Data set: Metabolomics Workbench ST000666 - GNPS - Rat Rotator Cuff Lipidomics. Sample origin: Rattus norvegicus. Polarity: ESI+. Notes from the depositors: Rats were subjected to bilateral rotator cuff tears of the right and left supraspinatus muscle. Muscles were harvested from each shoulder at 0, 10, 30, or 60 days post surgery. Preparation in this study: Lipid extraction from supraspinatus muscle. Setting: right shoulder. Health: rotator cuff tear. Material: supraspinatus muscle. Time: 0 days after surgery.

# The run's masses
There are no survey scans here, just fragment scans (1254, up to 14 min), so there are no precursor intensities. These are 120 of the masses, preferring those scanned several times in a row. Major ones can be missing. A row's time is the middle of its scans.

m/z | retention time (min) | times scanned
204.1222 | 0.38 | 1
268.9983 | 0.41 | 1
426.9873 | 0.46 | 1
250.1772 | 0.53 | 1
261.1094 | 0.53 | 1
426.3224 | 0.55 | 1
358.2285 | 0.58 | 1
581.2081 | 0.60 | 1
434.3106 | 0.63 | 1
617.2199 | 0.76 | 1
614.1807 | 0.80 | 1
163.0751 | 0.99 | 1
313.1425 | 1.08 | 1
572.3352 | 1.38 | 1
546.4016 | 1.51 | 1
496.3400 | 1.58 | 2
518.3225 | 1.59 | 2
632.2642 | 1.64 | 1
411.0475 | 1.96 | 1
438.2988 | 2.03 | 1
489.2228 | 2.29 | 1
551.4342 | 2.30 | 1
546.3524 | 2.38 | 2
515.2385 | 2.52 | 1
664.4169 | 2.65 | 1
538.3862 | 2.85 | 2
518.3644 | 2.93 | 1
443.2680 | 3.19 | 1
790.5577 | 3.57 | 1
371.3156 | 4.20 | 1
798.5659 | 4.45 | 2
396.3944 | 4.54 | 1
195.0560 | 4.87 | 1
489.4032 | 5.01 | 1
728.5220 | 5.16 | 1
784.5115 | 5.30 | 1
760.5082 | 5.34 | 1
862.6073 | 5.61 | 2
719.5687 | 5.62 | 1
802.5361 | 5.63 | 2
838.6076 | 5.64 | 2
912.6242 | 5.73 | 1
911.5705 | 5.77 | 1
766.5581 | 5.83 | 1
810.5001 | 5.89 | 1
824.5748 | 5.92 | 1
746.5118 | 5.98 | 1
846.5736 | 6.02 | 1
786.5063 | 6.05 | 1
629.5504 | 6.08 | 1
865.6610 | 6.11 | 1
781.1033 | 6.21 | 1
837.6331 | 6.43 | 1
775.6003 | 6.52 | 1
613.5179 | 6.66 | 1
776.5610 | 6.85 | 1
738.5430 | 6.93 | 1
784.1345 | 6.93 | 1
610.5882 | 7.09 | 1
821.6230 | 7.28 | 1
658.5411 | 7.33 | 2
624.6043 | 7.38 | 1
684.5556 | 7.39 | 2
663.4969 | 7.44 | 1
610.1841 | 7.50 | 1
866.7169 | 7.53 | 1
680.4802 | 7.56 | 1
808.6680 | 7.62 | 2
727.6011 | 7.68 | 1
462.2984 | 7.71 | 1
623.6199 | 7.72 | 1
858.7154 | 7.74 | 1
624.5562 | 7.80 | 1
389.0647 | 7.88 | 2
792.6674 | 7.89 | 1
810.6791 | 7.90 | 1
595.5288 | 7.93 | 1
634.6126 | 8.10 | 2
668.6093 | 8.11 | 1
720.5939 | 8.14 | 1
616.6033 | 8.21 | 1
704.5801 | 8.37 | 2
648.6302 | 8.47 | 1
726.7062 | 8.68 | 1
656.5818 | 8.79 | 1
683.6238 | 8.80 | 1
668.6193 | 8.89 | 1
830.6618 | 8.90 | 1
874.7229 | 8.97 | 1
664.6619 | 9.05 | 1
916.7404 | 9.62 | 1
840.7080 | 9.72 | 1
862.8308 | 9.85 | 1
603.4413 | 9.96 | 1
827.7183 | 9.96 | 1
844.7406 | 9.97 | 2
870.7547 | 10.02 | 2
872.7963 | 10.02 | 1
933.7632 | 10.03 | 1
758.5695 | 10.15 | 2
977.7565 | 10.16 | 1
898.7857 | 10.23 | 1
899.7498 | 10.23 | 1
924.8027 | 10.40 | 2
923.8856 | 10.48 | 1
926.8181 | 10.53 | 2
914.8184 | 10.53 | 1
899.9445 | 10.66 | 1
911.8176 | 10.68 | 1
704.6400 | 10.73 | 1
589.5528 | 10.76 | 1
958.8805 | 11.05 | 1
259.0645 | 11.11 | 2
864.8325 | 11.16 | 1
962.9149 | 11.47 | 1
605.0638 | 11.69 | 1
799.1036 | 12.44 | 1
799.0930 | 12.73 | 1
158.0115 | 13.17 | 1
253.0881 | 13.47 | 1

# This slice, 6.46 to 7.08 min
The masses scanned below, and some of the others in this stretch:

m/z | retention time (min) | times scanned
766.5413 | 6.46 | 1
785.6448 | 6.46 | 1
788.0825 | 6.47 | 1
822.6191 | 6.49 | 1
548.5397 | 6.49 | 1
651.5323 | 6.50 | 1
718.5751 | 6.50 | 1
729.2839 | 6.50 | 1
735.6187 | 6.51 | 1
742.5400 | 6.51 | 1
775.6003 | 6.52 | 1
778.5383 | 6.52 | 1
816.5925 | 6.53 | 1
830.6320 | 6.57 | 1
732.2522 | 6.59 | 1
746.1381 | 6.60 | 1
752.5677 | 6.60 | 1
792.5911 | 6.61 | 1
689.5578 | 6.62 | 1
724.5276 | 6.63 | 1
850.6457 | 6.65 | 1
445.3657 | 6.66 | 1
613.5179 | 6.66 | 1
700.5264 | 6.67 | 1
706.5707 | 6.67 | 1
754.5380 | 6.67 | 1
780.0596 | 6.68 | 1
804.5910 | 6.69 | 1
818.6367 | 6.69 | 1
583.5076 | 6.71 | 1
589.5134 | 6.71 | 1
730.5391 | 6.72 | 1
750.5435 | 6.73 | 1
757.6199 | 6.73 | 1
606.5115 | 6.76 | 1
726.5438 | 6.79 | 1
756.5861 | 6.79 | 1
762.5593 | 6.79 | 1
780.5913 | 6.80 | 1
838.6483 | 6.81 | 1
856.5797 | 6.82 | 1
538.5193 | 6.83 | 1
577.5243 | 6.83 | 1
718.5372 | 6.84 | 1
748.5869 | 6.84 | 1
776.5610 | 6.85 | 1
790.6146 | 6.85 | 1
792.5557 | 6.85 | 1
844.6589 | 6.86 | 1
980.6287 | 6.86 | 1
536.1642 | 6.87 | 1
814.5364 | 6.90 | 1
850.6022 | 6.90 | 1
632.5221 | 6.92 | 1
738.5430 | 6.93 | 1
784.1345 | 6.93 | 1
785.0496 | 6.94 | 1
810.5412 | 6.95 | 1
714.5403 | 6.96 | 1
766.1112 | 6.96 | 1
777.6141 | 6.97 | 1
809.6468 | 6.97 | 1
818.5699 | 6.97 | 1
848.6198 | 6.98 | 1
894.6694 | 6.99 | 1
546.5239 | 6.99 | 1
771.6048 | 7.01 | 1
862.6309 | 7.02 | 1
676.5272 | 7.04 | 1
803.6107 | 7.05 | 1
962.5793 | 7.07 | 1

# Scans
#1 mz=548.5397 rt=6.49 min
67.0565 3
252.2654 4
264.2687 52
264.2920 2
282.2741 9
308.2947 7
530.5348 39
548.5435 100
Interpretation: The fragments point to ceramide: Cer 18:1;O2/18:0, C36H71NO3, [M+H-H2O]+.
Peak assignments: 264.2687 C18H34N+; 308.2947 C20H38NO+; 548.5435 precursor

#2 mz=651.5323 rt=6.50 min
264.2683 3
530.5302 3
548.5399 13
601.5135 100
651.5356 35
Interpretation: Candidate ion formulas, none certain: C38H71N2O6+ 0.10. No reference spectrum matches.

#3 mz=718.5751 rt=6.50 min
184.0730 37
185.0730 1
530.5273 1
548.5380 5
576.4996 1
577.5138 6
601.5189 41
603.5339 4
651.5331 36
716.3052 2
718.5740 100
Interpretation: Lipid: PC O-32:1 (C40H80NO7P, [M+H]+).
Peak assignments: 184.0730 C5H15NO4P+; 548.5380 C36H70NO2+; 601.5189 C39H69O4+; 603.5339 C39H71O4+; 651.5331 C36H76O7P+ (C4H5N lost); 718.5740 precursor

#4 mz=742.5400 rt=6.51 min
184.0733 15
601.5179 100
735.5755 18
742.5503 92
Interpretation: Best ion formula, uncertain: C41H77NO8P+. Confidence 0.85.
Peak assignments: 184.0733 C5H15NO4P+; 601.5179 C39H69O4+

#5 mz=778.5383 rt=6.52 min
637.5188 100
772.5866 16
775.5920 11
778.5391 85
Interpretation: phosphatidylethanolamine; PE 39:6; C44H76NO8P; [M+H]+.
Peak assignments: 637.5188 C42H69O4+; 778.5391 precursor

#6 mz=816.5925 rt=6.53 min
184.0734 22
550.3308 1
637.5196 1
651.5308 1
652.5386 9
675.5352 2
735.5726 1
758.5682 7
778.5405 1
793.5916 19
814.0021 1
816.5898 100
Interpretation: [M+H]+ of PC O-40:8, C48H82NO7P (rule-based lipid annotation).
Peak assignments: 184.0734 C5H15NO4P+; 816.5898 precursor

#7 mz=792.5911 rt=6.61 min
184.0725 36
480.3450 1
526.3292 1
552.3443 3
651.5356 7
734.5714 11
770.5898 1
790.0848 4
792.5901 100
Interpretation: Level 3: PC O-38:6 | C46H82NO7P | [M+H]+.
Peak assignments: 184.0725 C5H15NO4P+; 552.3443 C30H51NO6P+; 792.5901 precursor

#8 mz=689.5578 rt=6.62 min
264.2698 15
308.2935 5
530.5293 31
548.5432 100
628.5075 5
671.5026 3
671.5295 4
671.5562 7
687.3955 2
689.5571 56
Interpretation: C38H78N2O6P+; most likely C38H77N2O6P as [M+H]+. No structure assigned. Confidence 0.98.
Peak assignments: 264.2698 C18H34N+; 308.2935 C20H38NO+; 530.5293 C36H68NO+; 628.5075 C36H71NO5P+ (C2H7NO lost); 689.5571 precursor

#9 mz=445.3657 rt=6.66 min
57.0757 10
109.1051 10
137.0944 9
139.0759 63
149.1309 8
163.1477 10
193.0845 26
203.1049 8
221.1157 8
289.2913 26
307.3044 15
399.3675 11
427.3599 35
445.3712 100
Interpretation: Small ions: 163.1477 C12H19+. No confident formula. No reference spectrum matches.

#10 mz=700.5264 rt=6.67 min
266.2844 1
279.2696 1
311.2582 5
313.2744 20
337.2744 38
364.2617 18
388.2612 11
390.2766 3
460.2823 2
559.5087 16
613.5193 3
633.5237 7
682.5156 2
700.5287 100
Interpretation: A weak lead: PE O-34:3, C39H74NO7P, [M+H]+. Confidence 0.55.
Peak assignments: 311.2582 C19H35O3+; 313.2744 C19H37O3+; 337.2744 C21H37O3+; 388.2612 C20H39NO4P+; 390.2766 C20H41NO4P+; 460.2823 C23H43NO6P+; 559.5087 C37H67O3+; 682.5156 C39H73NO6P+ (H2O lost); 700.5287 precursor

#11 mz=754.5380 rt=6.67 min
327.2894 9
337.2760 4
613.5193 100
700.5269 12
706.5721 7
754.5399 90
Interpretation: PE 37:4, C42H76NO8P, [M+H]+; phosphatidylethanolamine by its class-specific fragments.
Peak assignments: 327.2894 C20H39O3+; 613.5193 C40H69O4+; 700.5269 C39H75NO7P+ (C3H2O lost); 754.5399 precursor

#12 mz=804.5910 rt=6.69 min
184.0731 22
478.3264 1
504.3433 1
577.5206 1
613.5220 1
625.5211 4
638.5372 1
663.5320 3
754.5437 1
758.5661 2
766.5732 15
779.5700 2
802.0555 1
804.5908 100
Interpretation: Precursor ion composition C47H83NO7P+; no structure assigned.
Peak assignments: 184.0731 C5H15NO4P+; 478.3264 C24H49NO6P+; 504.3433 C26H51NO6P+; 766.5732 C44H81NO7P+ (C3H2 lost); 804.5908 precursor

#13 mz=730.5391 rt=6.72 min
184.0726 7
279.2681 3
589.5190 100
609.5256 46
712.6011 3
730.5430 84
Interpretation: The ion is C40H77NO8P+. Confidence 0.93.
Peak assignments: 184.0726 C5H15NO4P+; 589.5190 C38H69O4+; 730.5430 precursor

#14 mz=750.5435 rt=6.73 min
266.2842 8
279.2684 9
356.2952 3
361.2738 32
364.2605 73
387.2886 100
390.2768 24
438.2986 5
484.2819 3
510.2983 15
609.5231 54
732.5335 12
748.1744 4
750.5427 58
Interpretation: C43H77NO7P+; most likely C43H76NO7P as [M+H]+. No structure assigned. Confidence 0.98.
Peak assignments: 266.2842 C18H36N+; 279.2684 C19H35O+; 361.2738 C23H37O3+; 364.2605 C18H39NO4P+; 387.2886 C25H39O3+; 438.2986 C21H45NO6P+; 510.2983 C27H45NO6P+; 609.5231 C41H69O3+; 732.5335 C43H75NO6P+ (H2O lost); 750.5427 precursor

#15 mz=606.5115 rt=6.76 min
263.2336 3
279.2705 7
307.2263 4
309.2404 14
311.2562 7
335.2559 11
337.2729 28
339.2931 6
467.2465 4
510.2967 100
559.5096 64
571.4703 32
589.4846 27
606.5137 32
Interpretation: Level 3: DG 34:4 | C37H64O5 | [M+NH4]+.
Peak assignments: 307.2263 C19H31O3+; 309.2404 C19H33O3+; 311.2562 C19H35O3+; 335.2559 C21H35O3+; 337.2729 C21H37O3+; 571.4703 C37H63O4+ (H2O + NH3 lost); 589.4846 C37H65O5+ (NH3 lost); 606.5137 precursor

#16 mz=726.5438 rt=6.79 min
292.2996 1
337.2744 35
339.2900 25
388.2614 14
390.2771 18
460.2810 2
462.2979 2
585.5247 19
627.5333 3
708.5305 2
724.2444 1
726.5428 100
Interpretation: The ion is C41H77NO7P+. Confidence 1.00.
Peak assignments: 337.2744 C21H37O3+; 339.2900 C21H39O3+; 460.2810 C23H43NO6P+; 462.2979 C23H45NO6P+; 585.5247 C39H69O3+; 627.5333 C41H71O4+; 708.5305 C41H75NO6P+ (H2O lost); 726.5428 precursor

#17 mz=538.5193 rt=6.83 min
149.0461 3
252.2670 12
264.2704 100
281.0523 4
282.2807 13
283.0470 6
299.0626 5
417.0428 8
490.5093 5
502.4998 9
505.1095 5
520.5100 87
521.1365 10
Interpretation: Lipid: Cer 18:1;O2/16:0 (C34H67NO3, [M+H]+).
Peak assignments: 252.2670 C17H34N+; 282.2807 C18H36NO+; 502.4998 C34H64NO+ (2 H2O lost); 520.5100 C34H66NO2+ (H2O lost)

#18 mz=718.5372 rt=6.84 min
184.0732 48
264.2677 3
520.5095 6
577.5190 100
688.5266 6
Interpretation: The ion is C39H77NO8P+. Confidence 0.99.
Peak assignments: 184.0732 C5H15NO4P+; 520.5095 C34H66NO2+; 577.5190 C37H69O4+; 688.5266 C38H75NO7P+ (CH2O lost)

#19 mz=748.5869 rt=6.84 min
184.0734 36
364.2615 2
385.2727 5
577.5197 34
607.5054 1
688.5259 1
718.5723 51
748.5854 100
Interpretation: Fragments are those of a phosphatidylcholine. Mass fits PC 33:0, C41H82NO8P, as [M+H]+.
Peak assignments: 184.0734 C5H15NO4P+; 577.5197 C37H69O4+; 718.5723 C40H81NO7P+ (CH2O lost); 748.5854 precursor

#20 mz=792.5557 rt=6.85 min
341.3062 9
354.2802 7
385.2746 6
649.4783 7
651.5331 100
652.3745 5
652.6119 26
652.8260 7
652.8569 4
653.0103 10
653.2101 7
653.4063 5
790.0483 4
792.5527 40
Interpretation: Elutes with scan 19, and together they fit one molecule, C41H82NO8P, as [M+H]+ there and [M+2Na-H]+ here. Going by this scan only: phosphatidylethanolamine; PE 40:6; C45H78NO8P; [M+H]+.
Peak assignments: 341.3062 C21H41O3+; 354.2802 C24H36NO+; 385.2746 C25H37O3+; 651.5331 C43H71O4+; 792.5527 precursor

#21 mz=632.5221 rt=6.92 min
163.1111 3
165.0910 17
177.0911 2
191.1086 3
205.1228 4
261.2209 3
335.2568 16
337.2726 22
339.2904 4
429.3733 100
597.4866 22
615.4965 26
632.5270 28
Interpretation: Lipid: DG 18:2_18:3 (C39H66O5, [M+NH4]+).
Peak assignments: 165.0910 C10H13O2+; 205.1228 C13H17O2+; 335.2568 C21H35O3+; 337.2726 C21H37O3+; 429.3733 C29H49O2+; 597.4866 C39H65O4+ (H2O + NH3 lost); 615.4965 C39H67O5+ (NH3 lost); 632.5270 precursor

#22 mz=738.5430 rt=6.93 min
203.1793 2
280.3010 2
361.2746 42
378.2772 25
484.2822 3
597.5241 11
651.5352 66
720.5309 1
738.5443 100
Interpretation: C42H77NO7P+; most likely C42H76NO7P as [M+H]+. No structure assigned. Confidence 0.99.
Peak assignments: 361.2746 C23H37O3+; 484.2822 C25H43NO6P+; 597.5241 C40H69O3+; 738.5443 precursor

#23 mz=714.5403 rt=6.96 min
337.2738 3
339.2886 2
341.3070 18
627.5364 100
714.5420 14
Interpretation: C40H77NO7P+; most likely C40H76NO7P as [M+H]+. No structure assigned. Confidence 0.82. Likely class: Glycerophospholipids.

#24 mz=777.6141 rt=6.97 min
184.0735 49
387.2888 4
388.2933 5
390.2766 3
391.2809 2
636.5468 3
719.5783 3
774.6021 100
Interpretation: Best ion formula, uncertain: C42H86N2O8P+.

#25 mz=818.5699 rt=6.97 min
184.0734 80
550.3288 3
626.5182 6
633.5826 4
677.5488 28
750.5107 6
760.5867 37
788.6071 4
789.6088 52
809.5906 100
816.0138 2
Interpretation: Best ion formula, uncertain: C47H81NO8P+.

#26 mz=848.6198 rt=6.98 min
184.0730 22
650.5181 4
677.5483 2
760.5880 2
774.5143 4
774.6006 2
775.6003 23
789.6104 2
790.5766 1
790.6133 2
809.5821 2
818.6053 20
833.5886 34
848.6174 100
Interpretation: The ion is best explained as C49H87NO8P+.
Peak assignments: 184.0730 C5H15NO4P+; 774.5143 C45H75O8P+•; 775.6003 C47H84O6P+ (C2H3NO2 lost); 818.6053 C48H85NO7P+ (CH2O lost); 833.5886 C48H84NO8P+•; 848.6174 precursor

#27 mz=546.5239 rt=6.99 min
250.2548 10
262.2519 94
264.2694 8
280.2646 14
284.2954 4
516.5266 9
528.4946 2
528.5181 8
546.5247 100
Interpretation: A weak lead: Cer 36:2;O2, C36H69NO3, [M+H-H2O]+. Confidence 0.63.
Peak assignments: 262.2519 C18H32N+; 264.2694 C18H34N+; 280.2646 C18H34NO+; 284.2954 C18H38NO+; 546.5247 precursor

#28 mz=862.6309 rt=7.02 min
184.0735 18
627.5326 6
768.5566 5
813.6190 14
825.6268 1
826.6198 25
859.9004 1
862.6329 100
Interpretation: phosphatidylcholine; PC 42:6; C50H88NO8P; [M+H]+. Sum composition; the individual chains are not resolved.
Peak assignments: 184.0735 C5H15NO4P+; 627.5326 C41H71O4+; 768.5566 C43H79NO8P+ (C7H10 lost); 862.6329 precursor

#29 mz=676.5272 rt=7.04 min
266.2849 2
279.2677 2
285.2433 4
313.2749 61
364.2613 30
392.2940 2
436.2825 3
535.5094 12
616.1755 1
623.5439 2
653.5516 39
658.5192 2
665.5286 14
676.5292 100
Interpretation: C37H75NO7P+; most likely C37H74NO7P as [M+H]+. No structure assigned. Confidence 0.99. Likely class: Glycerophospholipids.
Peak assignments: 285.2433 C17H33O3+; 313.2749 C19H37O3+; 436.2825 C21H43NO6P+; 535.5094 C35H67O3+; 676.5292 precursor

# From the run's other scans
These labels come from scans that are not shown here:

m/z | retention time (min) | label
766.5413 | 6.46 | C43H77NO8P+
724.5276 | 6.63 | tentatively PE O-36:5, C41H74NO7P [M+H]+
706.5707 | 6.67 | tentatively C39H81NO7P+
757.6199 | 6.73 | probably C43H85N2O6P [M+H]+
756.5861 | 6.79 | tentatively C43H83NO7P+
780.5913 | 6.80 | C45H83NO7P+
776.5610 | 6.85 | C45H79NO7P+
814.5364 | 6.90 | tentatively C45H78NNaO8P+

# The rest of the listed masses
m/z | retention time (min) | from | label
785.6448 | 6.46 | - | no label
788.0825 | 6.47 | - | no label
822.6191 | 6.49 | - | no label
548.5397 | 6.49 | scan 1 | Cer 18:1;O2/18:0, C36H71NO3 [M+H-H2O]+
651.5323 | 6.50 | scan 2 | no label
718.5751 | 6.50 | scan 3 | PC O-32:1, C40H80NO7P [M+H]+
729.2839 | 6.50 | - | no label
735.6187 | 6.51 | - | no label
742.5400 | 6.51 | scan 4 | tentatively C41H77NO8P+
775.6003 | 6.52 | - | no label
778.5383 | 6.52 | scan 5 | PE 39:6, C44H76NO8P [M+H]+
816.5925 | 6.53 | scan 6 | PC O-40:8, C48H82NO7P [M+H]+
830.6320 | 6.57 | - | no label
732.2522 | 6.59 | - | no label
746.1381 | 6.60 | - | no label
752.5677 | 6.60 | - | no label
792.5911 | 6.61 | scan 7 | PC O-38:6, C46H82NO7P [M+H]+
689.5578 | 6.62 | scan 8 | probably C38H77N2O6P [M+H]+
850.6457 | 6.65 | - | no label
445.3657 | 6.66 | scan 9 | no label
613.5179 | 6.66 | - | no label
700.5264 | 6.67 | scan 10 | tentatively PE O-34:3, C39H74NO7P [M+H]+
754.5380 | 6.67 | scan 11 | PE 37:4, C42H76NO8P [M+H]+
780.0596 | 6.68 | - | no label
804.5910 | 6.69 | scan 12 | C47H83NO7P+
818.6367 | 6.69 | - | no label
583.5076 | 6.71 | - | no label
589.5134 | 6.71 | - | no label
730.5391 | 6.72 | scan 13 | C40H77NO8P+
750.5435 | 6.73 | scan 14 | probably C43H76NO7P [M+H]+
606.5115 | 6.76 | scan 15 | DG 34:4, C37H64O5 [M+NH4]+
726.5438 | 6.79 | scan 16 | C41H77NO7P+
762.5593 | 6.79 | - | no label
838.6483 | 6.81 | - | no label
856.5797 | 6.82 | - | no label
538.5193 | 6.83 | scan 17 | Cer 18:1;O2/16:0, C34H67NO3 [M+H]+
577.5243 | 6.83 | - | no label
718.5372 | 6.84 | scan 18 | C39H77NO8P+
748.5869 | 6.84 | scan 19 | PC 33:0, C41H82NO8P [M+H]+
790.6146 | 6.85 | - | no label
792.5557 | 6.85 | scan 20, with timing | PE 40:6, C45H78NO8P [M+H]+, though it may just be [M+2Na-H]+ of the molecule that gives 748.5869 (PC 33:0)
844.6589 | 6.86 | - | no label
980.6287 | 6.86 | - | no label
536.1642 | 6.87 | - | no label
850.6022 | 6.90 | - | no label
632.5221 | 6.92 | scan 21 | DG 18:2_18:3, C39H66O5 [M+NH4]+
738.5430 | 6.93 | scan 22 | probably C42H76NO7P [M+H]+
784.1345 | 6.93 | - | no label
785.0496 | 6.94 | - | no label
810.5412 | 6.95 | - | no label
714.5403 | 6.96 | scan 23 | probably C40H76NO7P [M+H]+
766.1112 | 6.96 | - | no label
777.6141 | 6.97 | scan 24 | tentatively C42H86N2O8P+
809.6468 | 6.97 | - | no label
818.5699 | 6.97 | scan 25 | tentatively C47H81NO8P+
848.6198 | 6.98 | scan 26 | C49H87NO8P+
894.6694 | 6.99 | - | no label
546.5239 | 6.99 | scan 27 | tentatively Cer 36:2;O2, C36H69NO3 [M+H-H2O]+
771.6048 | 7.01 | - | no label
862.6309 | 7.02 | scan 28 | PC 42:6, C50H88NO8P [M+H]+
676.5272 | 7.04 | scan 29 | probably C37H74NO7P [M+H]+
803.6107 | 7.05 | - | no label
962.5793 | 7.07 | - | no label